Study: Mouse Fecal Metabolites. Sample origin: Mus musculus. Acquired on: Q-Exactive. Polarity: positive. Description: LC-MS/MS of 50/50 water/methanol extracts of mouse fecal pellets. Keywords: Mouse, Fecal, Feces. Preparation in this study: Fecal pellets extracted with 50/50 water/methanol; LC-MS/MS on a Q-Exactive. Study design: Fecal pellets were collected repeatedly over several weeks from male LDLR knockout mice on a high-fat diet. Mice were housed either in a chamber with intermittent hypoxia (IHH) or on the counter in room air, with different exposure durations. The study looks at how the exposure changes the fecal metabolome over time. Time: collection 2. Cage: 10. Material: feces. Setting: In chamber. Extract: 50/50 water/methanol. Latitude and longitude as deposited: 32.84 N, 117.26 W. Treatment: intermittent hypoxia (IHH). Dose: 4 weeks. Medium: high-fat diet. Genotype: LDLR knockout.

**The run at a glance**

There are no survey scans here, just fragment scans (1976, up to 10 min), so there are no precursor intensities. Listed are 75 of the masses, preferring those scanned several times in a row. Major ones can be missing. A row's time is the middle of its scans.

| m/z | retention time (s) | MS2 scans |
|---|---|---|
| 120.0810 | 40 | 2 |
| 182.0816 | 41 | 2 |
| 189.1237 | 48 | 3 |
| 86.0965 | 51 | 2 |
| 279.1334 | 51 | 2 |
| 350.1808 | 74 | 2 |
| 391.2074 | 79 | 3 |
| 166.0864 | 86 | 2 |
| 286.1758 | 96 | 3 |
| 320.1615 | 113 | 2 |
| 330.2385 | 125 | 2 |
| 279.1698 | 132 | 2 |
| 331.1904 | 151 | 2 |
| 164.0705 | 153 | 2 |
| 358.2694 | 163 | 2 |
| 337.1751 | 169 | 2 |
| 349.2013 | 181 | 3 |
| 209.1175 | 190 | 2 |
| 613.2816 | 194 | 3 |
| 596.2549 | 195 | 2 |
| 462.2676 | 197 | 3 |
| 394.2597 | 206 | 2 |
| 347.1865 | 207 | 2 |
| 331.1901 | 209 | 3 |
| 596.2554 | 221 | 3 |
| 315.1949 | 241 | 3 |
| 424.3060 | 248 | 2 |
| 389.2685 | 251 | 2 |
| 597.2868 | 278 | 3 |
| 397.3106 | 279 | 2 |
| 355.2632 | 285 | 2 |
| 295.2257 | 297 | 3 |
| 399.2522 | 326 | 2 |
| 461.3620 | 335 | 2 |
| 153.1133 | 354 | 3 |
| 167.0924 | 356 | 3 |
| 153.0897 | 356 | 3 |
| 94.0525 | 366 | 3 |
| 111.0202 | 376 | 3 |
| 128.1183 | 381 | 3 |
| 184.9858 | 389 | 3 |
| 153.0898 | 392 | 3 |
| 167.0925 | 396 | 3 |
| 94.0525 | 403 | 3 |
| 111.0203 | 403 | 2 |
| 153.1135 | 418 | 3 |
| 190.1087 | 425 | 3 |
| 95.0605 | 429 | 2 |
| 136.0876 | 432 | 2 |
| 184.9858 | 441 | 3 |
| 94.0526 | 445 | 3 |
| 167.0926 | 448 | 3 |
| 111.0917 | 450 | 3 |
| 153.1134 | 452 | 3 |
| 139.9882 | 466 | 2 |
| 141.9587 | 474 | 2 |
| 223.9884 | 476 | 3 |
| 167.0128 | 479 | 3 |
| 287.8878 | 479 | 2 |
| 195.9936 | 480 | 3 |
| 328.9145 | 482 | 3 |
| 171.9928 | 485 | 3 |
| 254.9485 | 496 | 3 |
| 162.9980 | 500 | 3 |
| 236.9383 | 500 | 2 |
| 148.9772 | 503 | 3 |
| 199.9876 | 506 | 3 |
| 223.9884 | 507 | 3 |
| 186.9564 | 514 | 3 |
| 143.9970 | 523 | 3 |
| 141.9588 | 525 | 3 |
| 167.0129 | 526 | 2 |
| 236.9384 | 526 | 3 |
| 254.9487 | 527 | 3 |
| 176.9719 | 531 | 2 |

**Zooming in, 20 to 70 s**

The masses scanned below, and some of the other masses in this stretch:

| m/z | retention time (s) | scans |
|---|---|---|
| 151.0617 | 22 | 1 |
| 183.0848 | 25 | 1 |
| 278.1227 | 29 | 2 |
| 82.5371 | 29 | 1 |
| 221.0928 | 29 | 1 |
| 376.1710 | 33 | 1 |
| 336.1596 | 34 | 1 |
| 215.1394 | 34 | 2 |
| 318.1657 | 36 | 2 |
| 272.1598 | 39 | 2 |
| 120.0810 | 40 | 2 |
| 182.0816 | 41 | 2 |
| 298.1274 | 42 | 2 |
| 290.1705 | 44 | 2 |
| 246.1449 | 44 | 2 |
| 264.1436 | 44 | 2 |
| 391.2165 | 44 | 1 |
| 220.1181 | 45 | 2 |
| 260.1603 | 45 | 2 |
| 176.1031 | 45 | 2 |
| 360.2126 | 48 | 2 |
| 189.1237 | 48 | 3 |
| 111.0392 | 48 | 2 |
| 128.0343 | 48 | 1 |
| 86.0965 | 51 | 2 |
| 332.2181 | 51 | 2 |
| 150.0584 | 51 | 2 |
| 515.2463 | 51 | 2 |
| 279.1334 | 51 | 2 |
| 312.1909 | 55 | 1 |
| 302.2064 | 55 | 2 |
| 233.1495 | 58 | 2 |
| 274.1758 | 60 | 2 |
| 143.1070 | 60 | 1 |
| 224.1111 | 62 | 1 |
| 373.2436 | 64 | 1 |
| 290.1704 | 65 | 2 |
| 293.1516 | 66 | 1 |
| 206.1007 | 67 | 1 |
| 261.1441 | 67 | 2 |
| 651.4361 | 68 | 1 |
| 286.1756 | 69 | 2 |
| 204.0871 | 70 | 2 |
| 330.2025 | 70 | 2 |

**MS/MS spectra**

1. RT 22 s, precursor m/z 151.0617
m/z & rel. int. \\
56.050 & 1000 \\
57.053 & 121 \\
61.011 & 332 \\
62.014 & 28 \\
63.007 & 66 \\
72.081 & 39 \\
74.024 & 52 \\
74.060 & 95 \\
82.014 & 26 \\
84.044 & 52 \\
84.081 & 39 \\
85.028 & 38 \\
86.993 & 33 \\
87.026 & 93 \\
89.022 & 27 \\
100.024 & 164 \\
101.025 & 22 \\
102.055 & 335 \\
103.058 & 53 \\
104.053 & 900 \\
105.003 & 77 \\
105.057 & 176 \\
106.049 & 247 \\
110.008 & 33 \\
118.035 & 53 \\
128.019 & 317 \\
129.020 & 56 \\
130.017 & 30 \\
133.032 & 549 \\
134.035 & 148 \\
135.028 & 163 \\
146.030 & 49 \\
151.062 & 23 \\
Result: Likely Methionine, CSCCC(N)C(=O)O (C5H11NO2S, [M+H]+). Confidence 0.86. Likely class: Carboxylic acids and derivatives. What was isolated is the M+1 isotope of that ion.

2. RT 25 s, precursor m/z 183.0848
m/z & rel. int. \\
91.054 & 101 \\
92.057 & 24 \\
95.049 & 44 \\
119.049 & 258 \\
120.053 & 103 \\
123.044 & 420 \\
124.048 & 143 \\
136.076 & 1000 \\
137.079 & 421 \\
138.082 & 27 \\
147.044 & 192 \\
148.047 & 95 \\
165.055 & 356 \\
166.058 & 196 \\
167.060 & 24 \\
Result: Likely Tyrosine, NC(Cc1ccc(O)cc1)C(=O)O (C9H11NO3, [M+H]+). Confidence 0.86. Likely class: Carboxylic acids and derivatives. What was isolated is the M+1 isotope of that ion.

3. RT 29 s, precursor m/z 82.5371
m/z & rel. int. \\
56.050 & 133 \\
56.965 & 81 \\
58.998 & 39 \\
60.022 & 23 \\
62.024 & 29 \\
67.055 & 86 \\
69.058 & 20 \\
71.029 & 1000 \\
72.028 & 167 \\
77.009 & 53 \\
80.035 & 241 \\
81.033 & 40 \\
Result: No annotation.

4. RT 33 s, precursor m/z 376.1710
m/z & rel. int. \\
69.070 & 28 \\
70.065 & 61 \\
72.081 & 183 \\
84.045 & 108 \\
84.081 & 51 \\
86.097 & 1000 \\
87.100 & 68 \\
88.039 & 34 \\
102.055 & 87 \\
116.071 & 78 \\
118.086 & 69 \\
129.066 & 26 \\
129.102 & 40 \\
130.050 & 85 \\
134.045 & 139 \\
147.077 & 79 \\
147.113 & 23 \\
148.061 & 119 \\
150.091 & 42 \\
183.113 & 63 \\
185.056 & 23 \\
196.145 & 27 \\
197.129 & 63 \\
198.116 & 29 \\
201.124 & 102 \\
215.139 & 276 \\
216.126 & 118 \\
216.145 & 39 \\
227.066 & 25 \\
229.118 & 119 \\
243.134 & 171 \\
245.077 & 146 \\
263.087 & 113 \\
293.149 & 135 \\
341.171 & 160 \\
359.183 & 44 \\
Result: [M+H]+ of C15H25N3O8; a weak lead is Ile-Glu-Asp, CCC(C)C(N)C(=O)NC(CCC(=O)O)C(=O)NC(CC(=O)O)C(=O)O or something close to it. Confidence 0.52. Likely class: Polypeptides.
Peak assignments: 70.065 C4H8N+; 72.081 C4H10N+; 84.045 C4H6NO+; 84.081 C5H10N+; 86.097 C5H12N+; 102.055 C4H8NO2+; 116.071 C5H10NO2+; 118.086 C5H12NO2+; 129.102 C6H13N2O+; 130.050 C5H8NO3+; 134.045 C4H8NO4+; 147.077 C5H11N2O3+; 148.061 C5H10NO4+; 150.091 C9H12NO+; 183.113 C9H15N2O2+ (C6H11NO6 lost); 197.129 C10H17N2O2+ (C5H9NO6 lost); 201.124 C9H17N2O3+ (C6H9NO5 lost); 215.139 C10H19N2O3+ (C5H7NO5 lost); 216.126 C13H16N2O+•; 229.118 C10H17N2O4+ (C5H9NO4 lost); 243.134 C11H19N2O4+ (C4H7NO4 lost); 245.077 C9H13N2O6+ (C6H13NO2 lost); 263.087 C9H15N2O7+ (C6H11NO lost)
Possible structures for C15H25N3O8 [M+H]+ (probability): Ile-Glu-Asp, CCC(C)C(N)C(=O)NC(CCC(=O)O)C(=O)NC(CC(=O)O)C(=O)O (33%); Leu-Glu-Asp, CC(C)CC(N)C(=O)NC(CCC(=O)O)C(=O)NC(CC(=O)O)C(=O)O (5%); something else (62%)

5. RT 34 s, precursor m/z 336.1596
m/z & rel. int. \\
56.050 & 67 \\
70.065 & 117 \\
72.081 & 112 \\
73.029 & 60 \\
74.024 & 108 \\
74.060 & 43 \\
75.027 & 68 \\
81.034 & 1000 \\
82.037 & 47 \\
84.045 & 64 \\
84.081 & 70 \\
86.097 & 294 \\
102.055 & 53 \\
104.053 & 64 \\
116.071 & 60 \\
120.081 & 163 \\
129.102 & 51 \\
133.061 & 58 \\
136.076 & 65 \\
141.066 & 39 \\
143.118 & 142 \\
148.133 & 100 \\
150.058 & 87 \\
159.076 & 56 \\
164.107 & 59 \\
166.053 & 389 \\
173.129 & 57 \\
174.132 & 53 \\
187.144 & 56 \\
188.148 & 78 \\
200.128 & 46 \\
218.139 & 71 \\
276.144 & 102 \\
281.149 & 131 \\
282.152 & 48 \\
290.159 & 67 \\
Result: By mass alone: 159.076 C6H11N2O3+, 148.133 C7H18NO2+, 120.081 C8H10N+, 116.071 C5H10NO2+, 102.055 C4H8NO2+, 86.097 C5H12N+, 84.081 C5H10N+, 84.045 C4H6NO+, 74.024 C2H4NO2+, 73.029 C3H5O2+, 72.081 C4H10N+, 70.065 C4H8N+, 56.050 C3H6N+. Commonly read as 120.081 (phenylalanine immonium), 86.097 (leucine or isoleucine immonium), though other structures fit.

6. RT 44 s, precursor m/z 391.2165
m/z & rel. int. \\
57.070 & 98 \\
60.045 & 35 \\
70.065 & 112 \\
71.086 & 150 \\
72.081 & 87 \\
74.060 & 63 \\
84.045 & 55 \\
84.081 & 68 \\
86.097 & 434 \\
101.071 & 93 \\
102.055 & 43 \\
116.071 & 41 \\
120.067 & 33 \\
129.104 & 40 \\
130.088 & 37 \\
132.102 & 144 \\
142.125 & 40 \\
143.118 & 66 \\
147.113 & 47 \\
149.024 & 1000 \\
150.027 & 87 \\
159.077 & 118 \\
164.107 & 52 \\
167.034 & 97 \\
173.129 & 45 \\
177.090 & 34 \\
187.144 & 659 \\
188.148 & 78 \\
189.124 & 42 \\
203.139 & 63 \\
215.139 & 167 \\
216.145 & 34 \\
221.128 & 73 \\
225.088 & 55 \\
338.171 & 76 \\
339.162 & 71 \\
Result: Likely formula C16H30N4O7 ([M+H]+, ion C16H31N4O7+). Confidence 0.85. Likely class: Polypeptides. A better scan would help confirm this.
Peak assignments: 57.070 C4H9+; 70.065 C4H8N+; 71.086 C5H11+; 72.081 C4H10N+; 74.060 C3H8NO+; 84.045 C4H6NO+; 84.081 C5H10N+; 86.097 C5H12N+; 101.071 C4H9N2O+; 102.055 C4H8NO2+; 116.071 C5H10NO2+; 132.102 C6H14NO2+; 143.118 C7H15N2O+; 147.113 C6H15N2O2+; 149.024 C8H5O3+; 159.077 C6H11N2O3+; 164.107 C10H14NO+; 167.034 C8H7O4+; 173.129 C8H17N2O2+; 187.144 C9H19N2O2+; 189.124 C8H17N2O3+; 203.139 C9H19N2O3+ (C7H12N2O4 lost); 215.139 C10H19N2O3+ (C6H12N2O4 lost); 338.171 C16H24N3O5+ (2 H2O + NH3 lost)

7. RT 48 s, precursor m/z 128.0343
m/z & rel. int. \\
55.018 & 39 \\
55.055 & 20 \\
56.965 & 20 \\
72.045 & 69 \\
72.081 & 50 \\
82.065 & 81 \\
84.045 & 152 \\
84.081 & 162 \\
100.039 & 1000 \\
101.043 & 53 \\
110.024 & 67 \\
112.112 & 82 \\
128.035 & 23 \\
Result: Best ion formula, uncertain: C5H6NO3+. Confidence 0.59.
Peak assignments: 72.045 C3H6NO+ (C2O2 lost); 84.045 C4H6NO+ (CO2 lost); 100.039 C4H6NO2+ (CO lost); 110.024 C5H4NO2+ (H2O lost); 128.035 C5H6NO3+ precursor

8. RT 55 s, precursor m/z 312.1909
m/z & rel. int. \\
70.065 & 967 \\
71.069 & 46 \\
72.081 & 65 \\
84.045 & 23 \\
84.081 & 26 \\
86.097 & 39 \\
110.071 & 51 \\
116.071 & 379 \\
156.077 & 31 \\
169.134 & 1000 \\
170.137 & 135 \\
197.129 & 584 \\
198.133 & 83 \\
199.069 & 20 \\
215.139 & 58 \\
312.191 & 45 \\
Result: [M+H]+ of C15H25N3O4; a weak lead is Pro-Val-Pro, CC(C)C(NC(=O)C1CCCN1)C(=O)N1CCCC1C(=O)O or something close to it. Confidence 0.61. Likely class: Carboxylic acids and derivatives.
Peak assignments: 70.065 C4H8N+; 72.081 C4H10N+; 110.071 C5H8N3+; 116.071 C5H10NO2+ (C10H16N2O2 lost); 169.134 C9H17N2O+ (C6H9NO3 lost); 197.129 C10H17N2O2+ (C5H9NO2 lost); 215.139 C10H19N2O3+ (C5H7NO lost); 312.191 C15H26N3O4+ precursor

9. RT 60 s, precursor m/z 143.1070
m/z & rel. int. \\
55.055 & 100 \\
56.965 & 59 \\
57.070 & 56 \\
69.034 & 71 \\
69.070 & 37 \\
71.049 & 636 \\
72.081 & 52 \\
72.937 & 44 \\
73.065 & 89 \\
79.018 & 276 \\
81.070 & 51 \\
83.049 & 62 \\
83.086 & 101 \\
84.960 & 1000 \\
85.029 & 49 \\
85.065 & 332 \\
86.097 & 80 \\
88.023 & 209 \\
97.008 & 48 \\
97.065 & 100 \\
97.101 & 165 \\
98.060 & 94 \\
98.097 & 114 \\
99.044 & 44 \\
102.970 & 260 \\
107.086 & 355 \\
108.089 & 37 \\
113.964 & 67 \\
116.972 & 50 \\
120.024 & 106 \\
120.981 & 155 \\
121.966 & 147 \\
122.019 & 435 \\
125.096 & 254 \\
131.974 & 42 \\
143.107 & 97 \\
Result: Likely formula C8H14O2 ([M+H]+, ion C8H15O2+). Much of the strong signal is not assigned to this ion.

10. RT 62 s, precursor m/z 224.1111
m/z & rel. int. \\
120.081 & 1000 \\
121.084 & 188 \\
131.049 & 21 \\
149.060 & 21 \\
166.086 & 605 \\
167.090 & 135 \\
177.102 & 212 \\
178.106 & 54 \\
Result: [M+H]+ of C11H14N2O3; probably Glycyl-phenylalanine, NCC(=O)NC(Cc1ccccc1)C(=O)O or a near isomer. Confidence 0.87. Likely class: Carboxylic acids and derivatives. What was isolated is the M+1 isotope of that ion.

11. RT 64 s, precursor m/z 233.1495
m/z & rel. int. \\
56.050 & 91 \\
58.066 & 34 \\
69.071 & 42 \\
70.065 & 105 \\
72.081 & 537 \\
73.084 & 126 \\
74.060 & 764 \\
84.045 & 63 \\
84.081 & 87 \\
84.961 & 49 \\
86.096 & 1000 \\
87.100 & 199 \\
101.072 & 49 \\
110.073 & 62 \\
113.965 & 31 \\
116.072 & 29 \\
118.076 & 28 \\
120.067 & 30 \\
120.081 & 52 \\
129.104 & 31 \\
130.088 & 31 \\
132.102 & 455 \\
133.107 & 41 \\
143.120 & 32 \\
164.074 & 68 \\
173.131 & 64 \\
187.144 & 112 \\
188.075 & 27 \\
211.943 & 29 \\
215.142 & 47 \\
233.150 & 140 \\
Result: Likely formula C10H20N2O4 ([M+H]+, ion C10H21N2O4+). Confidence 0.97. Likely class: Carboxylic acids and derivatives.
Peak assignments: 56.050 C3H6N+ (C7H15NO4 lost); 69.071 C5H9+ (C5H12N2O4 lost); 70.065 C4H8N+ (C6H13NO4 lost); 72.081 C4H10N+ (C6H11NO4 lost); 74.060 C3H8NO+ (C7H13NO3 lost); 84.045 C4H6NO+ (C6H15NO3 lost); 84.081 C5H10N+ (C5H11NO4 lost); 86.096 C5H12N+ (C5H9NO4 lost); 101.072 C4H9N2O+ (C6H12O3 lost); 120.081 C8H10N+; 132.102 C6H14NO2+ (C4H7NO2 lost); 187.144 C9H19N2O2+ (CH2O2 lost); 233.150 C10H21N2O4+ precursor
Possible structures for C10H20N2O4 [M+H]+ (probability): Threonylleucine, CC(C)CC(NC(=O)C(N)C(C)O)C(=O)O (7%); Thr-Ile, CCC(C)C(NC(=O)C(N)C(C)O)C(=O)O (6%); something else (87%)

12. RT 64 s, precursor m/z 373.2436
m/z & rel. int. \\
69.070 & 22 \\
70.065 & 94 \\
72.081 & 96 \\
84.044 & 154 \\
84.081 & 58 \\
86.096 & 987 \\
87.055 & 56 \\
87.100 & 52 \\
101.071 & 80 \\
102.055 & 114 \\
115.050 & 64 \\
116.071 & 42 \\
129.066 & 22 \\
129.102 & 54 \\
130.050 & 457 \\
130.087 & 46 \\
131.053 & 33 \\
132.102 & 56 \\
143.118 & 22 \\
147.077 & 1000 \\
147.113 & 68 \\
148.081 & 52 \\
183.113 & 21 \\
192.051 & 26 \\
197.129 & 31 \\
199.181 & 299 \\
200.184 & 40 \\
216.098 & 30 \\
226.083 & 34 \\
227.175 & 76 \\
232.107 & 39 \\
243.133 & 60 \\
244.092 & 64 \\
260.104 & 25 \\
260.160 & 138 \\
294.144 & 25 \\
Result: Likely formula C17H32N4O5 ([M+H]+, ion C17H33N4O5+). Confidence 0.96. Likely class: Polypeptides.
Peak assignments: 70.065 C4H8N+; 72.081 C4H10N+; 84.044 C4H6NO+; 84.081 C5H10N+; 86.096 C5H12N+; 87.055 C3H7N2O+; 101.071 C4H9N2O+; 102.055 C4H8NO2+; 115.050 C4H7N2O2+; 116.071 C5H10NO2+; 129.102 C6H13N2O+; 130.050 C5H8NO3+; 130.087 C6H12NO2+; 132.102 C6H14NO2+; 147.077 C5H11N2O3+; 147.113 C6H15N2O2+; 199.181 C11H23N2O+ (C6H10N2O4 lost); 227.175 C12H23N2O2+ (C5H10N2O3 lost); 243.133 C11H19N2O4+ (C6H14N2O lost); 244.092 C9H14N3O5+ (C8H19N lost); 260.160 C11H22N3O4+ (C6H11NO lost)
Possible structures for C17H32N4O5 [M+H]+ (probability): Leu-Leu-Gln, CC(C)CC(N)C(=O)NC(CC(C)C)C(=O)NC(CCC(N)=O)C(=O)O (12%); Ile-Ile-Gln, CCC(C)C(N)C(=O)NC(C(=O)NC(CCC(N)=O)C(=O)O)C(C)CC (9%); Leu-Ile-Gln, CCC(C)C(NC(=O)C(N)CC(C)C)C(=O)NC(CCC(N)=O)C(=O)O (8%); Ile-Leu-Gln, CCC(C)C(N)C(=O)NC(CC(C)C)C(=O)NC(CCC(N)=O)C(=O)O (7%); something else (64%)

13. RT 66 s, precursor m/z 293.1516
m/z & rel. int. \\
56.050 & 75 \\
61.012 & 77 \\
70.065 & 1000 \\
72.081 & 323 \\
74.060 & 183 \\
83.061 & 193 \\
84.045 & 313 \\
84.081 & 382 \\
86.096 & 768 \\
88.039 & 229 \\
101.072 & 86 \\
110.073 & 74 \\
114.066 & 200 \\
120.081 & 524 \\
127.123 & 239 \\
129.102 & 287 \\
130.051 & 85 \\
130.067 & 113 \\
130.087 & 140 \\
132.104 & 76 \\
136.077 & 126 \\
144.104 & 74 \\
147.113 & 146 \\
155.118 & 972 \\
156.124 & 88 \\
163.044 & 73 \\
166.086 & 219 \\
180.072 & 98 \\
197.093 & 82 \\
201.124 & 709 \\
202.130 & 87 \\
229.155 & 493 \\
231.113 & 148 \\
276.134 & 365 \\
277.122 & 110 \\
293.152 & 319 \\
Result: By mass alone: 136.077 C8H10NO+, 130.087 C6H12NO2+, 127.123 C7H15N2+, 120.081 C8H10N+, 101.072 C4H9N2O+, 88.039 C3H6NO2+, 86.096 C5H12N+, 84.081 C5H10N+, 84.045 C4H6NO+, 83.061 C4H7N2+, 74.060 C3H8NO+, 72.081 C4H10N+, 70.065 C4H8N+, 56.050 C3H6N+. Commonly read as 120.081 (phenylalanine immonium), 86.096 (leucine or isoleucine immonium), 84.081 (lysine or pipecolate immonium), though other structures fit.

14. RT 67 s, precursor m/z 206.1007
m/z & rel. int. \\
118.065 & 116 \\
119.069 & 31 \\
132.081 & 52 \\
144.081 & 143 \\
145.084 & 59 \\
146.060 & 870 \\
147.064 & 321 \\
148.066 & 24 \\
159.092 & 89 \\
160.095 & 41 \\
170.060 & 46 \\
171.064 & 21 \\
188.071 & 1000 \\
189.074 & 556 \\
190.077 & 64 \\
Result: Likely Tryptophan, NC(Cc1c[nH]c2ccccc12)C(=O)O (C11H12N2O2, [M+H]+). Confidence 0.79. Likely class: Indoles and derivatives. What was isolated is the M+1 isotope of that ion.

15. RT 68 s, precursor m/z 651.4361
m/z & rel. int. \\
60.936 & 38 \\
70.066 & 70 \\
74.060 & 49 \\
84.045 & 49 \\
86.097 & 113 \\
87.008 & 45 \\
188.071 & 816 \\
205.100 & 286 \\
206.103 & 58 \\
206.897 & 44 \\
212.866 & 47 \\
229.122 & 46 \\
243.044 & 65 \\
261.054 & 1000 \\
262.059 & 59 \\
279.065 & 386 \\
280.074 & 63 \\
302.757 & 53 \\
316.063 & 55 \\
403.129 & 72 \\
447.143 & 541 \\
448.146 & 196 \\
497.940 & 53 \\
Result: By mass alone: 86.097 C5H12N+, 70.066 C4H8N+.

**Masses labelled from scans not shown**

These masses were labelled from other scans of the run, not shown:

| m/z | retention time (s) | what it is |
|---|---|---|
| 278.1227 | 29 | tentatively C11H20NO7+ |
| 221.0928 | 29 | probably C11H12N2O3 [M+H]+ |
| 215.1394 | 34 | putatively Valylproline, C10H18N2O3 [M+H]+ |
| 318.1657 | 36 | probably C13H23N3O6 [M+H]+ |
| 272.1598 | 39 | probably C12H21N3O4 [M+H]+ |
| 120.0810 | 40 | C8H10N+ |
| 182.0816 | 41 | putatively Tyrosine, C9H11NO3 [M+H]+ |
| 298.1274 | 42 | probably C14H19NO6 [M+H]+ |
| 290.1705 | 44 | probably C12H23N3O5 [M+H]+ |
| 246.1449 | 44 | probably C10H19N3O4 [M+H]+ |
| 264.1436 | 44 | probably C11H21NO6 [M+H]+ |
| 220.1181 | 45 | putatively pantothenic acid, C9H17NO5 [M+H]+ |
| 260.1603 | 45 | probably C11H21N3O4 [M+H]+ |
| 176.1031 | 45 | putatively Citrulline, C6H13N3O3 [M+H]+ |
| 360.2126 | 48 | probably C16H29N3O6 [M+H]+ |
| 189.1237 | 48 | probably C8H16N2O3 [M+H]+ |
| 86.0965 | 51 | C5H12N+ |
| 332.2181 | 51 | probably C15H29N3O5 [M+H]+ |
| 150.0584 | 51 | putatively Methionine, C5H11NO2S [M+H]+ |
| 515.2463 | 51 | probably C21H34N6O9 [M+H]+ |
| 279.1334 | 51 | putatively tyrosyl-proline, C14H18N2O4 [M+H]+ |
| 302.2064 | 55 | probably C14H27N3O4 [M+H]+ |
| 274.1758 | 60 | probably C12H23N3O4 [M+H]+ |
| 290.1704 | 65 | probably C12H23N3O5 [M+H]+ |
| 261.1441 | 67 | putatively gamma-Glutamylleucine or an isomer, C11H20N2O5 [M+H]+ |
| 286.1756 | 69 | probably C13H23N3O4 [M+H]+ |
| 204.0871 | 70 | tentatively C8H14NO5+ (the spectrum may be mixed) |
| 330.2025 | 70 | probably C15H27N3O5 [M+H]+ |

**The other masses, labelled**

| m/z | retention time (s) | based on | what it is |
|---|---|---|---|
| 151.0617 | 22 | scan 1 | perhaps an isotope peak of C5H12NO2S+ |
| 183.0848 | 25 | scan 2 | perhaps an isotope peak of C9H12NO3+ |
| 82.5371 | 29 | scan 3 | not assigned |
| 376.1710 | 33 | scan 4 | tentatively Ile-Glu-Asp or an isomer, C15H25N3O8 [M+H]+ |
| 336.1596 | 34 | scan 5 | not assigned |
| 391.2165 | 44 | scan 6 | probably C16H30N4O7 [M+H]+ |
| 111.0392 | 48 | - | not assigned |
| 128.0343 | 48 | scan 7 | tentatively C5H6NO3+ |
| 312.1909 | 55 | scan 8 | tentatively Pro-Val-Pro or an isomer, C15H25N3O4 [M+H]+ |
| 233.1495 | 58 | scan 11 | probably C10H20N2O4 [M+H]+ |
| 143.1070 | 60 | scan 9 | probably C8H14O2 [M+H]+ (the spectrum may be mixed) |
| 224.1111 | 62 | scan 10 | perhaps an isotope peak of C11H15N2O3+ |
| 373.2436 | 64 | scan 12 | probably C17H32N4O5 [M+H]+ |
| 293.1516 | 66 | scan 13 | not assigned |
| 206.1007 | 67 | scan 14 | perhaps an isotope peak of C11H13N2O2+ |
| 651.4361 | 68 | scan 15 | not assigned |